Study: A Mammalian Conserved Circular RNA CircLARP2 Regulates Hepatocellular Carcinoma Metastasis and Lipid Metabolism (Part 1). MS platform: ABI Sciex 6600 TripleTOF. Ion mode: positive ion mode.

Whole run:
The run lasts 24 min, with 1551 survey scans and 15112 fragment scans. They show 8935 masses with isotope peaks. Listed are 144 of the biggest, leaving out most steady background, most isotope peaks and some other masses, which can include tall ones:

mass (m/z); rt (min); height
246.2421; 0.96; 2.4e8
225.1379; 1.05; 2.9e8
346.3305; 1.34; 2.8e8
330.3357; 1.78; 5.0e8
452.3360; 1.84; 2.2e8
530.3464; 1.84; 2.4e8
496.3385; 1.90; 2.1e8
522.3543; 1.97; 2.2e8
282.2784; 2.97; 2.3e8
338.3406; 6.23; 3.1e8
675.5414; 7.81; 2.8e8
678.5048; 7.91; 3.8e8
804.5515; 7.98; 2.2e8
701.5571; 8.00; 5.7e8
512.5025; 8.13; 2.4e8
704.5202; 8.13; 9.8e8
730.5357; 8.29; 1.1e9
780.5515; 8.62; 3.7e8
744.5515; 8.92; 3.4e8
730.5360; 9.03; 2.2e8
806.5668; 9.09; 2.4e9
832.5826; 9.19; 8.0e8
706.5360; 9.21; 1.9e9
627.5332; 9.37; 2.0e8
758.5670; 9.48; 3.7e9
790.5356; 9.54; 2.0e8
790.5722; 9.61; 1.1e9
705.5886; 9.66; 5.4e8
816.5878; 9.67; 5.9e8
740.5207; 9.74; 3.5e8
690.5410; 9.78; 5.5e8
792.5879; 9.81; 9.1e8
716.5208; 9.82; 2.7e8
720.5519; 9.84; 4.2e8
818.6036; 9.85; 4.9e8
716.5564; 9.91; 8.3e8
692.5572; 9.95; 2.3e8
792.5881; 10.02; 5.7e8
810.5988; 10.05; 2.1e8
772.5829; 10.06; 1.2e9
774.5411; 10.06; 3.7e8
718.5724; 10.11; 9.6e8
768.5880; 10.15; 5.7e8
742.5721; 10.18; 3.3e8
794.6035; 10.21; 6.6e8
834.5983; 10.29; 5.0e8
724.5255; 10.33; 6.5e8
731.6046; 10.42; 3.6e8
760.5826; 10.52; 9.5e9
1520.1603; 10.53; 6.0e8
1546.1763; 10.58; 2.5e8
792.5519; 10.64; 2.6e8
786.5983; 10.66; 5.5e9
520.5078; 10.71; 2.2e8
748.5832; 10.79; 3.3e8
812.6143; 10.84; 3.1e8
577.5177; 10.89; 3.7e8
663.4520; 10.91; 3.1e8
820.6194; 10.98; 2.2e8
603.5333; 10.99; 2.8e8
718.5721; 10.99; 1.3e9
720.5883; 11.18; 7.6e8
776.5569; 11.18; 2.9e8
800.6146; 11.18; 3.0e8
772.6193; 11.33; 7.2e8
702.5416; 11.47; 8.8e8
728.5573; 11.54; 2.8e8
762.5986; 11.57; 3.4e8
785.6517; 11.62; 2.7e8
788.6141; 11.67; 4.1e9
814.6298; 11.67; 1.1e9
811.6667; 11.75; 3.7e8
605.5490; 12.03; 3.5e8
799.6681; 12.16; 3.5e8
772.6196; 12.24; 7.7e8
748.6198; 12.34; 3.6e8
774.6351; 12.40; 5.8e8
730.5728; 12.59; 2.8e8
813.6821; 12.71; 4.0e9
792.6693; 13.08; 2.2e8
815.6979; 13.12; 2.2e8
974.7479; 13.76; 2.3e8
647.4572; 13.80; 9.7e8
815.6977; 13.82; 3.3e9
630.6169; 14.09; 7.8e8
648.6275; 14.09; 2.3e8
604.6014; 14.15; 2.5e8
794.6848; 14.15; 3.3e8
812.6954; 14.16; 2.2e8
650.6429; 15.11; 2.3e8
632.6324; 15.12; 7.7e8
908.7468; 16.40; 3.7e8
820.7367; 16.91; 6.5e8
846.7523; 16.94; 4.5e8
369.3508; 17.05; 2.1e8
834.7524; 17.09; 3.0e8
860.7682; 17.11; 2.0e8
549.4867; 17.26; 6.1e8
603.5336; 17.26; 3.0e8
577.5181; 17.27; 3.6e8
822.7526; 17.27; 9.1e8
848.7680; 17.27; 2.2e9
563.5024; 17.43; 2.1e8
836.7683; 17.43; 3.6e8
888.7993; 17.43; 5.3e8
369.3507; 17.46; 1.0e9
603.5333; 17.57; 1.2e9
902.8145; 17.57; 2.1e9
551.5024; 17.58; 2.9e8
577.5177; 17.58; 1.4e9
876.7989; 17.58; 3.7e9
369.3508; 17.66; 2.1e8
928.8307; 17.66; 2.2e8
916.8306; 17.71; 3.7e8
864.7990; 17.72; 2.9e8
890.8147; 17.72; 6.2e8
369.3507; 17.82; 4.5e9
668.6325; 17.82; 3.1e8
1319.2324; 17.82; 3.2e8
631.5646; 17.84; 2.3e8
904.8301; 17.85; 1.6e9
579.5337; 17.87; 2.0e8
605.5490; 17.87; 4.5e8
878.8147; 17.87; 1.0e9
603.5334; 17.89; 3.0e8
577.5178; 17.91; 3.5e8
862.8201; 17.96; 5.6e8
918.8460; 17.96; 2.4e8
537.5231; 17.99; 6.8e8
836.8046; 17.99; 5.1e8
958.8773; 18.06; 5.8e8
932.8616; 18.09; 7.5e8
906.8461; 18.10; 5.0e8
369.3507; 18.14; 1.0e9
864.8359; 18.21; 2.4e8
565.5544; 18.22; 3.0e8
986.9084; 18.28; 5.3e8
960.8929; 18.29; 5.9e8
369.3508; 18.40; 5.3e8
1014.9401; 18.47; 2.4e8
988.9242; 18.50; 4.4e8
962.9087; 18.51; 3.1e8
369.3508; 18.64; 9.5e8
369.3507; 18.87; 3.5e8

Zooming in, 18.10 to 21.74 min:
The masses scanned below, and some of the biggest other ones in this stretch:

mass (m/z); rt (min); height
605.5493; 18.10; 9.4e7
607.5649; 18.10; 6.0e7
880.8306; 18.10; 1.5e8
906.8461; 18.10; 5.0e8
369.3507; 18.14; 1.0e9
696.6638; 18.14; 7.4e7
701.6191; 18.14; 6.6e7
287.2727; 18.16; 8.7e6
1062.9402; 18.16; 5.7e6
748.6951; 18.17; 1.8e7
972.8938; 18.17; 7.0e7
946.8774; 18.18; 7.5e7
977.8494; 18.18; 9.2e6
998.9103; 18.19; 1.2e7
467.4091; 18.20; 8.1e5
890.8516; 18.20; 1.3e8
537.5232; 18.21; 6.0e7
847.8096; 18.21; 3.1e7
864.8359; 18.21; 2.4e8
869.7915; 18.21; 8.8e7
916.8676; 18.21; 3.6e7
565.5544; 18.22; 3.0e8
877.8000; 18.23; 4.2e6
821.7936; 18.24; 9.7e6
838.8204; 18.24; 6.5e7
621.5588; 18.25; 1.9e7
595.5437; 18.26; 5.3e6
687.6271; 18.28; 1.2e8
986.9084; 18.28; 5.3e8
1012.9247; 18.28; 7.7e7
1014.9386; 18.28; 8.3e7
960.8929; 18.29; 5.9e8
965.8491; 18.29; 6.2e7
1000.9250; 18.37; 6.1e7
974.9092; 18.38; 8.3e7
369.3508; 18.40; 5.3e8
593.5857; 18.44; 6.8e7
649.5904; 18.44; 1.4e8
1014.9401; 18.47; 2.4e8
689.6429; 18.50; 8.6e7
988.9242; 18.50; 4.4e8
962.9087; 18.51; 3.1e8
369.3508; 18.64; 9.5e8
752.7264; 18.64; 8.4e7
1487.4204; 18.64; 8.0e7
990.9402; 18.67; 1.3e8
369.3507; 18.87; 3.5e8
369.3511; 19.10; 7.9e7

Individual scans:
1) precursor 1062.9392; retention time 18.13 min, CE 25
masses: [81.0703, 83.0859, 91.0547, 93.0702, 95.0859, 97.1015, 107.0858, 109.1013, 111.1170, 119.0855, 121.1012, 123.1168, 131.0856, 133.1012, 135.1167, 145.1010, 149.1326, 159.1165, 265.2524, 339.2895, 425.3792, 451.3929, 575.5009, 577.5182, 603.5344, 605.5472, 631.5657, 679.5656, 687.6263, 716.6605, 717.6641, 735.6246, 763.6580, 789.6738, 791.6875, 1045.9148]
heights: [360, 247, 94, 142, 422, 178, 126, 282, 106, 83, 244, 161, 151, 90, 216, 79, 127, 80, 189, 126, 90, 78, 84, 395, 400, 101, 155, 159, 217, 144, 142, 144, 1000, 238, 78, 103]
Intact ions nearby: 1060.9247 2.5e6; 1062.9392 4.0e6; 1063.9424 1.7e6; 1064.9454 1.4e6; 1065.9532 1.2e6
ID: C69H124NO6+; most likely C69H120O6 as [M+NH4]+. No structure assigned. Estimated probability 0.97. Likely class: Glycerolipids.
Assigned peaks:
- m/z 81.0703 C6H9+
- m/z 83.0859 C6H11+
- m/z 91.0547 C7H7+
- m/z 93.0702 C7H9+
- m/z 95.0859 C7H11+
- m/z 97.1015 C7H13+
- m/z 107.0858 C8H11+
- m/z 109.1013 C8H13+
- m/z 111.1170 C8H15+
- m/z 119.0855 C9H11+
- m/z 121.1012 C9H13+
- m/z 123.1168 C9H15+
- m/z 131.0856 C10H11+
- m/z 133.1012 C10H13+
- m/z 135.1167 C10H15+
- m/z 145.1010 C11H13+
- m/z 149.1326 C11H17+
- m/z 159.1165 C12H15+
- m/z 265.2524 C18H33O+
- m/z 339.2895 C21H39O3+
- m/z 425.3792 C30H49O+
- m/z 451.3929 C32H51O+
- m/z 603.5344 C39H71O4+
- m/z 631.5657 C41H75O4+
- m/z 679.5656 C45H75O4+
- m/z 717.6641 C46H87NO4+•
- m/z 763.6580 C51H87O4+
- m/z 789.6738 C53H89O4+
- m/z 1045.9148 C69H121O6+ (NH3 lost)

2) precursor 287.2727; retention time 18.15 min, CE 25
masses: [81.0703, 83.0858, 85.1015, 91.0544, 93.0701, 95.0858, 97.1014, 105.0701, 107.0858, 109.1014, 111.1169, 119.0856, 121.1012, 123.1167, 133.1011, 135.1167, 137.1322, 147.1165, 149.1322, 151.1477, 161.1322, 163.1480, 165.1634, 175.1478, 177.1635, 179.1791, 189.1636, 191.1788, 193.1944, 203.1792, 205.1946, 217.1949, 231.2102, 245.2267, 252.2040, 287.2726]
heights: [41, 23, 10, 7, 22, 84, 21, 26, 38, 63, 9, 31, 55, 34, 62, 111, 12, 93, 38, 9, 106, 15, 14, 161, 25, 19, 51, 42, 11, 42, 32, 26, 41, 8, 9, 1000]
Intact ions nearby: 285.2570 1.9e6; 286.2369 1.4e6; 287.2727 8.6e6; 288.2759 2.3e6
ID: Ion formula C21H35+; adduct and structure open. Estimated probability 0.99.
Assigned peaks:
- m/z 81.0703 C6H9+
- m/z 83.0858 C6H11+
- m/z 85.1015 C6H13+
- m/z 91.0544 C7H7+
- m/z 93.0701 C7H9+
- m/z 95.0858 C7H11+
- m/z 97.1014 C7H13+
- m/z 105.0701 C8H9+
- m/z 107.0858 C8H11+
- m/z 109.1014 C8H13+
- m/z 111.1169 C8H15+
- m/z 119.0856 C9H11+
- m/z 121.1012 C9H13+
- m/z 123.1167 C9H15+
- m/z 133.1011 C10H13+
- m/z 135.1167 C10H15+
- m/z 137.1322 C10H17+
- m/z 147.1165 C11H15+
- m/z 149.1322 C11H17+
- m/z 151.1477 C11H19+
- m/z 161.1322 C12H17+
- m/z 163.1480 C12H19+
- m/z 165.1634 C12H21+
- m/z 175.1478 C13H19+
- m/z 177.1635 C13H21+
- m/z 179.1791 C13H23+
- m/z 189.1636 C14H21+ (C7H14 lost)
- m/z 191.1788 C14H23+ (C7H12 lost)
- m/z 193.1944 C14H25+ (C7H10 lost)
- m/z 203.1792 C15H23+ (C6H12 lost)
- m/z 205.1946 C15H25+ (C6H10 lost)
- m/z 217.1949 C16H25+ (C5H10 lost)
- m/z 231.2102 C17H27+ (C4H8 lost)
- m/z 245.2267 C18H29+ (C3H6 lost)
- m/z 287.2726 C21H35+ precursor

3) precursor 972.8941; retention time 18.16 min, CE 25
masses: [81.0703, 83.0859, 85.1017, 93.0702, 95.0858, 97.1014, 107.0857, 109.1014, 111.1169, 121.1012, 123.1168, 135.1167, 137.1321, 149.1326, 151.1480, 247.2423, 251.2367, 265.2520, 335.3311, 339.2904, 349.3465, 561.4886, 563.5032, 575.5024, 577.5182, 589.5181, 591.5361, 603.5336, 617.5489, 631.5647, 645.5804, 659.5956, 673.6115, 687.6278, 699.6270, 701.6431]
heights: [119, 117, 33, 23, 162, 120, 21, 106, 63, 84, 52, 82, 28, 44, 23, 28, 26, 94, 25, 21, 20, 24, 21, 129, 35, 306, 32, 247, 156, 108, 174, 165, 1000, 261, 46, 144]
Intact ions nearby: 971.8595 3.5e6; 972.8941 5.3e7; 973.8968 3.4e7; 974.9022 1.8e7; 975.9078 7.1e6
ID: Level 3: TG 59:3 | C62H114O6 | [M+NH4]+. Only the total of carbons and double bonds is known.
Assigned peaks:
- m/z 81.0703 C6H9+
- m/z 83.0859 C6H11+
- m/z 95.0858 C7H11+
- m/z 97.1014 C7H13+
- m/z 109.1014 C8H13+
- m/z 111.1169 C8H15+
- m/z 121.1012 C9H13+
- m/z 123.1168 C9H15+
- m/z 135.1167 C10H15+
- m/z 149.1326 C11H17+
- m/z 265.2520 C18H33O+
- m/z 575.5024 C37H67O4+
- m/z 589.5181 C38H69O4+
- m/z 603.5336 C39H71O4+
- m/z 617.5489 C40H73O4+
- m/z 631.5647 C41H75O4+
- m/z 645.5804 C42H77O4+
- m/z 659.5956 C43H79O4+
- m/z 673.6115 C44H81O4+
- m/z 687.6278 C45H83O4+
- m/z 699.6270 C46H83O4+
- m/z 701.6431 C46H85O4+

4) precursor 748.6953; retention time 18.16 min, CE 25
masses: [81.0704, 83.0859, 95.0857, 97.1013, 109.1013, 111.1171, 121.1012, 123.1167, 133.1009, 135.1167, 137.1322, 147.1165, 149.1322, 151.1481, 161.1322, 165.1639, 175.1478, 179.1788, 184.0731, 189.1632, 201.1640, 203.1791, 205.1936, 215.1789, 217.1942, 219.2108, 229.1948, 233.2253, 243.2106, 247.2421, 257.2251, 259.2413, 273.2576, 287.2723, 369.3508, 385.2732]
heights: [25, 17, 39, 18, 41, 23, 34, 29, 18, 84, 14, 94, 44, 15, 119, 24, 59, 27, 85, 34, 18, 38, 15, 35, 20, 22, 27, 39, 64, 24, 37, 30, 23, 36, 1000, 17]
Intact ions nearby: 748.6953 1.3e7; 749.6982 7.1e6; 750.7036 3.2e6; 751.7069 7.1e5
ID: Level 3: CE 24:3 | C51H86O2 | [M+NH4]+. The chain is known only by its carbons and double bonds.
Assigned peaks:
- m/z 109.1013 C8H13+
- m/z 135.1167 C10H15+
- m/z 147.1165 C11H15+
- m/z 149.1322 C11H17+
- m/z 161.1322 C12H17+
- m/z 175.1478 C13H19+
- m/z 243.2106 C18H27+
- m/z 369.3508 C27H45+

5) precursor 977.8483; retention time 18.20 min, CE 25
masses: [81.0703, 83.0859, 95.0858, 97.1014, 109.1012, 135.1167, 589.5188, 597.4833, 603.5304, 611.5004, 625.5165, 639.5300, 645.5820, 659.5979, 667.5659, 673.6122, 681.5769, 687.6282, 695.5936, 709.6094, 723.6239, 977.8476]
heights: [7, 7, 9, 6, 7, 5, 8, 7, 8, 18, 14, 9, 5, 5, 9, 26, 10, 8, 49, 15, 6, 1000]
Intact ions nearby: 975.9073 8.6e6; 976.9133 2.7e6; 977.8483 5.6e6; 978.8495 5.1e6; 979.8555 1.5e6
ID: Elutes with scan 3, and the two masses fit one molecule, C62H114O6, as [M+NH4]+ there and [M+Na]+ here. So this ion is probably C62H114NaO6+.
Assigned peaks:
- m/z 81.0703 C6H9+
- m/z 83.0859 C6H11+
- m/z 95.0858 C7H11+
- m/z 97.1014 C7H13+
- m/z 109.1012 C8H13+
- m/z 135.1167 C10H15+
- m/z 611.5004 C38H68NaO4+
- m/z 625.5165 C39H70NaO4+
- m/z 659.5979 C43H79O4+
- m/z 695.5936 C44H80NaO4+
- m/z 709.6094 C45H82NaO4+
- m/z 977.8476 C62H114NaO6+ precursor

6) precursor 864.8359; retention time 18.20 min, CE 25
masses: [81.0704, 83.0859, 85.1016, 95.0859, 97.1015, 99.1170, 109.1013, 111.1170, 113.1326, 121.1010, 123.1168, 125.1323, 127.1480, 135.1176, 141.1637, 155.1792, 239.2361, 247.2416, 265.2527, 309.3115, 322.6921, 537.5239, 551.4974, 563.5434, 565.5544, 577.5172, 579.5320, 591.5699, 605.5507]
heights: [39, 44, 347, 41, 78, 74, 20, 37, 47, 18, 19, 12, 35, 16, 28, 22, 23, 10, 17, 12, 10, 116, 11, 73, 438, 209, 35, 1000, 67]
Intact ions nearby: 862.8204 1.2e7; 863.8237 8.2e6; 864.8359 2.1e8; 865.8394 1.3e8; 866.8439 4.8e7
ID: C55H110NO5+; most likely C55H106O5 as [M+NH4]+. No structure assigned. Estimated probability 0.99. Likely class: Glycerolipids.
Assigned peaks:
- m/z 83.0859 C6H11+
- m/z 85.1016 C6H13+
- m/z 95.0859 C7H11+
- m/z 97.1015 C7H13+
- m/z 99.1170 C7H15+
- m/z 113.1326 C8H17+
- m/z 537.5239 C35H69O3+
- m/z 565.5544 C37H73O3+
- m/z 591.5699 C39H75O3+

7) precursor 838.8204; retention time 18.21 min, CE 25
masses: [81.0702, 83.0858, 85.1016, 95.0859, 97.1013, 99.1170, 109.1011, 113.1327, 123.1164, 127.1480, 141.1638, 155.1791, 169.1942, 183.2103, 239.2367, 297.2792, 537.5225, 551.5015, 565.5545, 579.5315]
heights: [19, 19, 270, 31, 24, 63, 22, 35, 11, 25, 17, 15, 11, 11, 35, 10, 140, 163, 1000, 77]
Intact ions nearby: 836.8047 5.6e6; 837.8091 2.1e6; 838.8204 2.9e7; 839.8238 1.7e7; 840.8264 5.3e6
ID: C53H108NO5+; most likely C53H104O5 as [M+NH4]+. No structure assigned. Estimated probability 0.99. Likely class: Glycerolipids.
Assigned peaks:
- m/z 85.1016 C6H13+
- m/z 99.1170 C7H15+
- m/z 565.5545 C37H73O3+

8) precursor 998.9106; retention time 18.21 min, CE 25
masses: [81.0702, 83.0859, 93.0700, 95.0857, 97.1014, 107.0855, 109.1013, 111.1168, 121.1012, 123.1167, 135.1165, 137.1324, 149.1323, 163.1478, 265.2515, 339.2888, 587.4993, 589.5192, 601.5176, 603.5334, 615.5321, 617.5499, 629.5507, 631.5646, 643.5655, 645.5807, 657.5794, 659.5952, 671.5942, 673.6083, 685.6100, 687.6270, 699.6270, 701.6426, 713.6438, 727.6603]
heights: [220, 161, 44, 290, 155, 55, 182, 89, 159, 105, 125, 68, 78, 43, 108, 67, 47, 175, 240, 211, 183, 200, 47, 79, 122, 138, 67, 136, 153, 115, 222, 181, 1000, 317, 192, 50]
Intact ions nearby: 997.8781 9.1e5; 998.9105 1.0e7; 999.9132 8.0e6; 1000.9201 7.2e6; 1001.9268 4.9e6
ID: Level 3: TG 61:4 | C64H116O6 | [M+NH4]+. Sum composition; the individual chains are not resolved.
Assigned peaks:
- m/z 81.0702 C6H9+
- m/z 83.0859 C6H11+
- m/z 93.0700 C7H9+
- m/z 95.0857 C7H11+
- m/z 97.1014 C7H13+
- m/z 107.0855 C8H11+
- m/z 109.1013 C8H13+
- m/z 111.1168 C8H15+
- m/z 121.1012 C9H13+
- m/z 123.1167 C9H15+
- m/z 135.1165 C10H15+
- m/z 137.1324 C10H17+
- m/z 149.1323 C11H17+
- m/z 163.1478 C12H19+
- m/z 339.2888 C21H39O3+
- m/z 589.5192 C38H69O4+
- m/z 601.5176 C39H69O4+
- m/z 603.5334 C39H71O4+
- m/z 617.5499 C40H73O4+
- m/z 629.5507 C41H73O4+
- m/z 631.5646 C41H75O4+
- m/z 643.5655 C42H75O4+
- m/z 645.5807 C42H77O4+
- m/z 687.6270 C45H83O4+
- m/z 699.6270 C46H83O4+
- m/z 701.6426 C46H85O4+
- m/z 713.6438 C47H85O4+
- m/z 727.6603 C48H87O4+

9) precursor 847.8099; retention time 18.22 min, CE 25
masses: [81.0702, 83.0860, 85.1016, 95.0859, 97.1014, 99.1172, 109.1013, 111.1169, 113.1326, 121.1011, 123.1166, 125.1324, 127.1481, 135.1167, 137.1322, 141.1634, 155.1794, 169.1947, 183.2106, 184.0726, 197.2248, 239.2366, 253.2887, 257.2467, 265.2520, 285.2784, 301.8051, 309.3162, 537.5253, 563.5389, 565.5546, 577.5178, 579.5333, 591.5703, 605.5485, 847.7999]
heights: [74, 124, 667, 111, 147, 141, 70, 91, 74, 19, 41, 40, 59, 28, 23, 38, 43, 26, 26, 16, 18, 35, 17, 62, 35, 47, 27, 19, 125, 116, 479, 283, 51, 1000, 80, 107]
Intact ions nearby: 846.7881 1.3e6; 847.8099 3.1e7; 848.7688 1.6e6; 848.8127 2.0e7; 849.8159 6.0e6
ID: Comes out with scan 6, and the two masses fit one molecule, C55H106O5, as [M+NH4]+ there and [M+H]+ here. That would make the ion C55H107O5+.
Assigned peaks:
- m/z 81.0702 C6H9+
- m/z 83.0860 C6H11+
- m/z 85.1016 C6H13+
- m/z 95.0859 C7H11+
- m/z 97.1014 C7H13+
- m/z 99.1172 C7H15+
- m/z 109.1013 C8H13+
- m/z 111.1169 C8H15+
- m/z 113.1326 C8H17+
- m/z 123.1166 C9H15+
- m/z 125.1324 C9H17+
- m/z 127.1481 C9H19+
- m/z 155.1794 C11H23+
- m/z 285.2784 C18H37O2+
- m/z 537.5253 C35H69O3+
- m/z 563.5389 C37H71O3+
- m/z 565.5546 C37H73O3+
- m/z 577.5178 C37H69O4+
- m/z 579.5333 C37H71O4+
- m/z 591.5703 C39H75O3+

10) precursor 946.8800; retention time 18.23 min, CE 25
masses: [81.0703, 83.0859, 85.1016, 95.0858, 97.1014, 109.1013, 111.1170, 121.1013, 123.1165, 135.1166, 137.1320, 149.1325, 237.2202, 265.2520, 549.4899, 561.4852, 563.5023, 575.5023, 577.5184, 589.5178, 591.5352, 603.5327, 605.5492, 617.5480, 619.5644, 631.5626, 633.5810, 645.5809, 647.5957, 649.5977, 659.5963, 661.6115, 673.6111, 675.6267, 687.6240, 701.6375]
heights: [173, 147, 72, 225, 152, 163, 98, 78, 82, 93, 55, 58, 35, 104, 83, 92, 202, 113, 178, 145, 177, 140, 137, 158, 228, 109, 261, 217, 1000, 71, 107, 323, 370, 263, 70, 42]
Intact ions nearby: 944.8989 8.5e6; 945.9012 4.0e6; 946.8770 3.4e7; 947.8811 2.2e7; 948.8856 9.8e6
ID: Level 3: TG 57:2 | C60H112O6 | [M+NH4]+. Sum composition; the individual chains are not resolved.
Assigned peaks:
- m/z 81.0703 C6H9+
- m/z 83.0859 C6H11+
- m/z 85.1016 C6H13+
- m/z 95.0858 C7H11+
- m/z 97.1014 C7H13+
- m/z 109.1013 C8H13+
- m/z 111.1170 C8H15+
- m/z 121.1013 C9H13+
- m/z 123.1165 C9H15+
- m/z 135.1166 C10H15+
- m/z 137.1320 C10H17+
- m/z 149.1325 C11H17+
- m/z 265.2520 C18H33O+
- m/z 549.4899 C35H65O4+
- m/z 563.5023 C36H67O4+
- m/z 575.5023 C37H67O4+
- m/z 577.5184 C37H69O4+
- m/z 589.5178 C38H69O4+
- m/z 591.5352 C38H71O4+
- m/z 605.5492 C39H73O4+
- m/z 619.5644 C40H75O4+
- m/z 633.5810 C41H77O4+
- m/z 645.5809 C42H77O4+
- m/z 647.5957 C42H79O4+
- m/z 659.5963 C43H79O4+
- m/z 661.6115 C43H81O4+
- m/z 673.6111 C44H81O4+

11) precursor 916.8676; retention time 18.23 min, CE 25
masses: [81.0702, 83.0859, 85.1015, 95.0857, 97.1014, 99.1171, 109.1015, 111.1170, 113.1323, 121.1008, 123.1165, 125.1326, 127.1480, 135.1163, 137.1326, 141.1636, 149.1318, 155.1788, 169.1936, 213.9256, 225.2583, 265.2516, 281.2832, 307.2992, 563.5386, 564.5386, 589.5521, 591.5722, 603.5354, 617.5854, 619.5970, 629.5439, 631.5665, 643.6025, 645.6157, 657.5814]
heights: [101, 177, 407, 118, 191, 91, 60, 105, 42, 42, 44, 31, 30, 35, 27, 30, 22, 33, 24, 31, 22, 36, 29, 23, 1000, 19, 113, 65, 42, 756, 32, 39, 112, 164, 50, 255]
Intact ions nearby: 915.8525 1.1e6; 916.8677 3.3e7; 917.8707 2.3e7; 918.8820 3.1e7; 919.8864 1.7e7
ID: C59H114NO5+; most likely C59H110O5 as [M+NH4]+. No structure assigned. Estimated probability 0.94.
Assigned peaks:
- m/z 81.0702 C6H9+
- m/z 83.0859 C6H11+
- m/z 85.1015 C6H13+
- m/z 95.0857 C7H11+
- m/z 97.1014 C7H13+
- m/z 99.1171 C7H15+
- m/z 109.1015 C8H13+
- m/z 111.1170 C8H15+
- m/z 113.1323 C8H17+
- m/z 121.1008 C9H13+
- m/z 123.1165 C9H15+
- m/z 563.5386 C37H71O3+
- m/z 591.5722 C39H75O3+
- m/z 603.5354 C39H71O4+
- m/z 617.5854 C41H77O3+
- m/z 631.5665 C41H75O4+
- m/z 643.6025 C43H79O3+

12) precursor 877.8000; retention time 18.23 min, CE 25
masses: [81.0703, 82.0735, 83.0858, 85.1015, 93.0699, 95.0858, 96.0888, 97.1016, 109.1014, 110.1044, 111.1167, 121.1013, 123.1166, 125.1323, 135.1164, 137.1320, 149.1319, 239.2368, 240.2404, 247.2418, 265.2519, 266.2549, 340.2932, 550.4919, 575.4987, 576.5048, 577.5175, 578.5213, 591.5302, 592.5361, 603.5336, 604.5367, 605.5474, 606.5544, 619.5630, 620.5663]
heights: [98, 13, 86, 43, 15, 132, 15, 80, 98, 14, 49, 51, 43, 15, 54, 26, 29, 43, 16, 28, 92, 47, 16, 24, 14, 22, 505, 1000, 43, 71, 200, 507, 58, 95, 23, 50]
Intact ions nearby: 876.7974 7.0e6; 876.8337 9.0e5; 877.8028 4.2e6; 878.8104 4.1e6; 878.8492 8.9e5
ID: Ion formula C55H106NO6+; adduct and structure open. What was isolated is the M+1 isotope of that ion.

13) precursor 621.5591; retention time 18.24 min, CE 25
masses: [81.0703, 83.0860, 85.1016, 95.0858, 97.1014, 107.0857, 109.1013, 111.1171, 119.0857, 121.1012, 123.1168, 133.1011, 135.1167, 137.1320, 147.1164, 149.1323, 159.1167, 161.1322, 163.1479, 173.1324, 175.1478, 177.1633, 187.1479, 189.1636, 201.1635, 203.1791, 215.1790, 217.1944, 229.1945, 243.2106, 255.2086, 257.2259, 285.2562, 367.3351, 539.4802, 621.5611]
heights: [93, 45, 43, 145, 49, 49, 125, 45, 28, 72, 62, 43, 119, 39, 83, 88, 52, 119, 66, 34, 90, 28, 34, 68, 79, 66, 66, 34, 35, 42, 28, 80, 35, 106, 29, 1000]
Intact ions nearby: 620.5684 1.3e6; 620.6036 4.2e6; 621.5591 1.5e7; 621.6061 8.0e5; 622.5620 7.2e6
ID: Precursor ion composition C43H73O2+; no structure assigned.
Assigned peaks:
- m/z 81.0703 C6H9+
- m/z 83.0860 C6H11+
- m/z 85.1016 C6H13+
- m/z 95.0858 C7H11+
- m/z 97.1014 C7H13+
- m/z 107.0857 C8H11+
- m/z 109.1013 C8H13+
- m/z 111.1171 C8H15+
- m/z 119.0857 C9H11+
- m/z 121.1012 C9H13+
- m/z 123.1168 C9H15+
- m/z 133.1011 C10H13+
- m/z 135.1167 C10H15+
- m/z 137.1320 C10H17+
- m/z 147.1164 C11H15+
- m/z 149.1323 C11H17+
- m/z 159.1167 C12H15+
- m/z 161.1322 C12H17+
- m/z 163.1479 C12H19+
- m/z 173.1324 C13H17+
- m/z 175.1478 C13H19+
- m/z 177.1633 C13H21+
- m/z 187.1479 C14H19+
- m/z 189.1636 C14H21+
- m/z 201.1635 C15H21+
- m/z 203.1791 C15H23+
- m/z 215.1790 C16H23+
- m/z 217.1944 C16H25+
- m/z 229.1945 C17H25+
- m/z 243.2106 C18H27+
- m/z 257.2259 C19H29+
- m/z 367.3351 C27H43+
- m/z 621.5611 C43H73O2+ precursor

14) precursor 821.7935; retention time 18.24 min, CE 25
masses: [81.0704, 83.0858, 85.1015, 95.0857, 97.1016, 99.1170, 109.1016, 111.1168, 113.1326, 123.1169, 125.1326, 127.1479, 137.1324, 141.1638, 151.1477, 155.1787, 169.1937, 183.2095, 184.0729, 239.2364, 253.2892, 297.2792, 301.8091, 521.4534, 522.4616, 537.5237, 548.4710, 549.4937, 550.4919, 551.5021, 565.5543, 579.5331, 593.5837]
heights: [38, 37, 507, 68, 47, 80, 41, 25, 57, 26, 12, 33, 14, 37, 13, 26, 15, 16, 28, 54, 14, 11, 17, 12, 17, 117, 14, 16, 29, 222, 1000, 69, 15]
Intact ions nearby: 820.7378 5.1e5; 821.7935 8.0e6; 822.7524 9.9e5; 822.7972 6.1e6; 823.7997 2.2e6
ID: Elutes with scan 7, and together they fit one molecule, C53H104O5, as [M+NH4]+ there and [M+H]+ here. So this ion is probably C53H105O5+.
Assigned peaks:
- m/z 85.1015 C6H13+
- m/z 95.0857 C7H11+
- m/z 97.1016 C7H13+
- m/z 99.1170 C7H15+
- m/z 109.1016 C8H13+
- m/z 113.1326 C8H17+
- m/z 239.2364 C16H31O+
- m/z 537.5237 C35H69O3+
- m/z 551.5021 C35H67O4+
- m/z 565.5543 C37H73O3+

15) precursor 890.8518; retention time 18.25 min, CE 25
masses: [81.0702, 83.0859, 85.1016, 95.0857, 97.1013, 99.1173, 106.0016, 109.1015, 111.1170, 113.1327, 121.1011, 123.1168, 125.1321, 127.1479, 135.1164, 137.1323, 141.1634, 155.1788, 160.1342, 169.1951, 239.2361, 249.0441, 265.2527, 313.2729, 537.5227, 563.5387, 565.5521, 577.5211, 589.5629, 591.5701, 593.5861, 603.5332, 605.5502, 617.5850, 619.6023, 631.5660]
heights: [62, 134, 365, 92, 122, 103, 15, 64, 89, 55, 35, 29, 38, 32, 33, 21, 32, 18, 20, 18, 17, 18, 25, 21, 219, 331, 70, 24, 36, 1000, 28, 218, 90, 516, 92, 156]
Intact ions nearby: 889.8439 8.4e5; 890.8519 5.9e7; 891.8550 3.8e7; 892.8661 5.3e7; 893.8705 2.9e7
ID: Best ion formula, uncertain: C57H112NO5+.
Assigned peaks:
- m/z 81.0702 C6H9+
- m/z 83.0859 C6H11+
- m/z 85.1016 C6H13+
- m/z 95.0857 C7H11+
- m/z 97.1013 C7H13+
- m/z 99.1173 C7H15+
- m/z 109.1015 C8H13+
- m/z 111.1170 C8H15+
- m/z 113.1327 C8H17+
- m/z 537.5227 C35H69O3+
- m/z 563.5387 C37H71O3+
- m/z 591.5701 C39H75O3+
- m/z 605.5502 C39H73O4+
- m/z 619.6023 C41H79O3+

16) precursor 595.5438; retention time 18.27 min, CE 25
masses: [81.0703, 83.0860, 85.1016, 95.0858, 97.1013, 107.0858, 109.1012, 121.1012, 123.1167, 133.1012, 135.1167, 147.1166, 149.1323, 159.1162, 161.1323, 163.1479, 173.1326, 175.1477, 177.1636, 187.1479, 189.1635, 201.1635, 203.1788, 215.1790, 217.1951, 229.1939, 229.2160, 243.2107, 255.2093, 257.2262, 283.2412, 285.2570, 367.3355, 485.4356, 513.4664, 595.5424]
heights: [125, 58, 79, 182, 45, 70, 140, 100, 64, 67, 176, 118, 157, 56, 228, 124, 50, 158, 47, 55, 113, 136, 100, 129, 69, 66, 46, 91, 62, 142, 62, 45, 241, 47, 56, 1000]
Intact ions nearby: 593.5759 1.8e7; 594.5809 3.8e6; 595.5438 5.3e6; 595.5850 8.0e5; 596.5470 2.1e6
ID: Level 4: C41H71O2+.
Assigned peaks:
- m/z 81.0703 C6H9+
- m/z 83.0860 C6H11+
- m/z 85.1016 C6H13+
- m/z 95.0858 C7H11+
- m/z 97.1013 C7H13+
- m/z 107.0858 C8H11+
- m/z 109.1012 C8H13+
- m/z 121.1012 C9H13+
- m/z 123.1167 C9H15+
- m/z 133.1012 C10H13+
- m/z 135.1167 C10H15+
- m/z 147.1166 C11H15+
- m/z 149.1323 C11H17+
- m/z 159.1162 C12H15+
- m/z 161.1323 C12H17+
- m/z 163.1479 C12H19+
- m/z 173.1326 C13H17+
- m/z 175.1477 C13H19+
- m/z 177.1636 C13H21+
- m/z 187.1479 C14H19+
- m/z 189.1635 C14H21+
- m/z 201.1635 C15H21+
- m/z 203.1788 C15H23+
- m/z 215.1790 C16H23+
- m/z 217.1951 C16H25+
- m/z 229.2160 C14H29O2+
- m/z 243.2107 C18H27+
- m/z 257.2262 C19H29+
- m/z 285.2570 C21H33+
- m/z 367.3355 C27H43+
- m/z 485.4356 C33H57O2+
- m/z 513.4664 C35H61O2+ (C6H10 lost)
- m/z 595.5424 C41H71O2+ precursor

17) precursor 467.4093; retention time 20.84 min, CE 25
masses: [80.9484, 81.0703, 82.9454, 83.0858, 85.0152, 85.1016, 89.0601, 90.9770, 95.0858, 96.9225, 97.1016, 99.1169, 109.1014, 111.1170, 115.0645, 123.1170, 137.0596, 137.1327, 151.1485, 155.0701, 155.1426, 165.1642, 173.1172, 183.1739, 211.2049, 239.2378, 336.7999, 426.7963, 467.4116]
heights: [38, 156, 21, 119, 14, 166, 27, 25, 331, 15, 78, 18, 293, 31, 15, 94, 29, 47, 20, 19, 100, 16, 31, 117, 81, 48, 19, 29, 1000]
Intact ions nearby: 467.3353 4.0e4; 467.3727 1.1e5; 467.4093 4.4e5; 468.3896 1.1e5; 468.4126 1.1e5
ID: Best ion formula, uncertain: C29H55O4+. Possibly formed in the source. Estimated probability 0.56.
Assigned peaks:
- m/z 81.0703 C6H9+
- m/z 83.0858 C6H11+
- m/z 85.1016 C6H13+
- m/z 95.0858 C7H11+
- m/z 97.1016 C7H13+
- m/z 99.1169 C7H15+
- m/z 109.1014 C8H13+
- m/z 111.1170 C8H15+
- m/z 123.1170 C9H15+
- m/z 137.0596 C8H9O2+
- m/z 137.1327 C10H17+
- m/z 151.1485 C11H19+
- m/z 155.0701 C8H11O3+
- m/z 155.1426 C10H19O+
- m/z 165.1642 C12H21+
- m/z 173.1172 C9H17O3+
- m/z 183.1739 C12H23O+
- m/z 211.2049 C14H27O+
- m/z 239.2378 C16H31O+
- m/z 467.4116 C29H55O4+ precursor

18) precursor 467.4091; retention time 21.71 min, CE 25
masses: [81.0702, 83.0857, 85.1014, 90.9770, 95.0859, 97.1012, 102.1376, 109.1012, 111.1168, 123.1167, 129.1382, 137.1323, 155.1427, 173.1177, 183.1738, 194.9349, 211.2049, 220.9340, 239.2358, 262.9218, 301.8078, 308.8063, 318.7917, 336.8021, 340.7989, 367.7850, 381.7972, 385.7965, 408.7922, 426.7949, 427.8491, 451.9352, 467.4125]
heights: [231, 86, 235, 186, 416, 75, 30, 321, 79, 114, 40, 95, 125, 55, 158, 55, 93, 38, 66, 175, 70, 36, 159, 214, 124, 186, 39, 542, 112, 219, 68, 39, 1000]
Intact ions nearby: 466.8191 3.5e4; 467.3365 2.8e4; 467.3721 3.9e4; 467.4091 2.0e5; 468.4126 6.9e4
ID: Best ion formula, uncertain: C29H55O4+.

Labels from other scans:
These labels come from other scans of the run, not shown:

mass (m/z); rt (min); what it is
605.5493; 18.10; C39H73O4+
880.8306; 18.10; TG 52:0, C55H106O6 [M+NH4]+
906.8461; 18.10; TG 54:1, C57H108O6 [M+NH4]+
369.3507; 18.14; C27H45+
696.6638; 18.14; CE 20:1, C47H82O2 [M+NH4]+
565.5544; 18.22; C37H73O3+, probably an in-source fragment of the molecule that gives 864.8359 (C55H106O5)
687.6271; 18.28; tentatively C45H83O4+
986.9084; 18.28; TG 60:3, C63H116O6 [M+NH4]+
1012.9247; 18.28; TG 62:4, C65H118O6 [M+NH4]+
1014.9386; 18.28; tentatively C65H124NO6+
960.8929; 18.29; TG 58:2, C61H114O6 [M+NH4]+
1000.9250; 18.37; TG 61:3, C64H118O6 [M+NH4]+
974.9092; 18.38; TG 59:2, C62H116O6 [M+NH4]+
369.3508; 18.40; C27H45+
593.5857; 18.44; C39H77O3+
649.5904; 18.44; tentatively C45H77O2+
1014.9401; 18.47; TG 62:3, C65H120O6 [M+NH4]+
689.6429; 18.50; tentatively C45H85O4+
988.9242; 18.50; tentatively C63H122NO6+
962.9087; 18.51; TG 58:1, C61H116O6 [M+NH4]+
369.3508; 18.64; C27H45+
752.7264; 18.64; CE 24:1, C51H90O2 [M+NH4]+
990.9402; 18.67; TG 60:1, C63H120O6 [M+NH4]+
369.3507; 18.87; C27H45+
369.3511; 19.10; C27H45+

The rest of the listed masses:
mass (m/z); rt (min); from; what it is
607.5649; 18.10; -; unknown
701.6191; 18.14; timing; probably [M+Na]+ of the molecule that gives 696.6638 (CE 20:1)
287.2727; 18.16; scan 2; C21H35+
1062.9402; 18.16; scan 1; probably C69H120O6 [M+NH4]+
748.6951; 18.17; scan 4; CE 24:3, C51H86O2 [M+NH4]+
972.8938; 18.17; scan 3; TG 59:3, C62H114O6 [M+NH4]+
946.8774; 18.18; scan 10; TG 57:2, C60H112O6 [M+NH4]+
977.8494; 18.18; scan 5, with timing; probably [M+Na]+ of the molecule that gives 972.8938 (TG 59:3)
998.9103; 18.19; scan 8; TG 61:4, C64H116O6 [M+NH4]+
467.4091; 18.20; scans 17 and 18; tentatively C29H55O4+
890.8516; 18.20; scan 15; tentatively C57H112NO5+
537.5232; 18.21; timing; probably an in-source fragment of the molecule that gives 864.8359 (C55H106O5)
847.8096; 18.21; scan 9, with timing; probably [M+H]+ of the molecule that gives 864.8359 (C55H106O5)
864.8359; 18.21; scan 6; probably C55H106O5 [M+NH4]+
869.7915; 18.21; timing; probably [M+Na]+ of the molecule that gives 864.8359 (C55H106O5)
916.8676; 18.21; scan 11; probably C59H110O5 [M+NH4]+
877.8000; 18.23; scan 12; perhaps an isotope peak of C55H106NO6+
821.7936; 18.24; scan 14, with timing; probably [M+H]+ of the molecule that gives 838.8204 (C53H104O5)
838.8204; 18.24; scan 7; probably C53H104O5 [M+NH4]+
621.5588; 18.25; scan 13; C43H73O2+
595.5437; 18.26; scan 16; C41H71O2+
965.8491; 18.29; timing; probably [M+Na]+ of the molecule that gives 960.8929 (TG 58:2)
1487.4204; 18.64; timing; probably [2M+NH4]+ of the molecule that gives 752.7264 (CE 24:1)

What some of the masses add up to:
- At 18.14 min, 2 masses probably come from one molecule, CE 20:1 (C47H82O2): 696.6638 [M+NH4]+ and 701.6191 [M+Na]+.
- At 18.17 min, 2 masses probably come from one molecule, TG 59:3 (C62H114O6): 972.8938 [M+NH4]+ and 977.8494 [M+Na]+.
- At 18.21 min, 5 masses probably come from one molecule, C55H106O5: 864.8359 [M+NH4]+, 847.8096 [M+H]+, 869.7915 [M+Na]+, 537.5232 fragment and 565.5544 fragment.
- At 18.24 min, 2 masses probably come from one molecule, C53H104O5: 838.8204 [M+NH4]+ and 821.7936 [M+H]+.
- At 18.29 min, 2 masses probably come from one molecule, TG 58:2 (C61H114O6): 960.8929 [M+NH4]+ and 965.8491 [M+Na]+.
- At 18.64 min, 2 masses probably come from one molecule, CE 24:1 (C51H90O2): 752.7264 [M+NH4]+ and 1487.4204 [2M+NH4]+.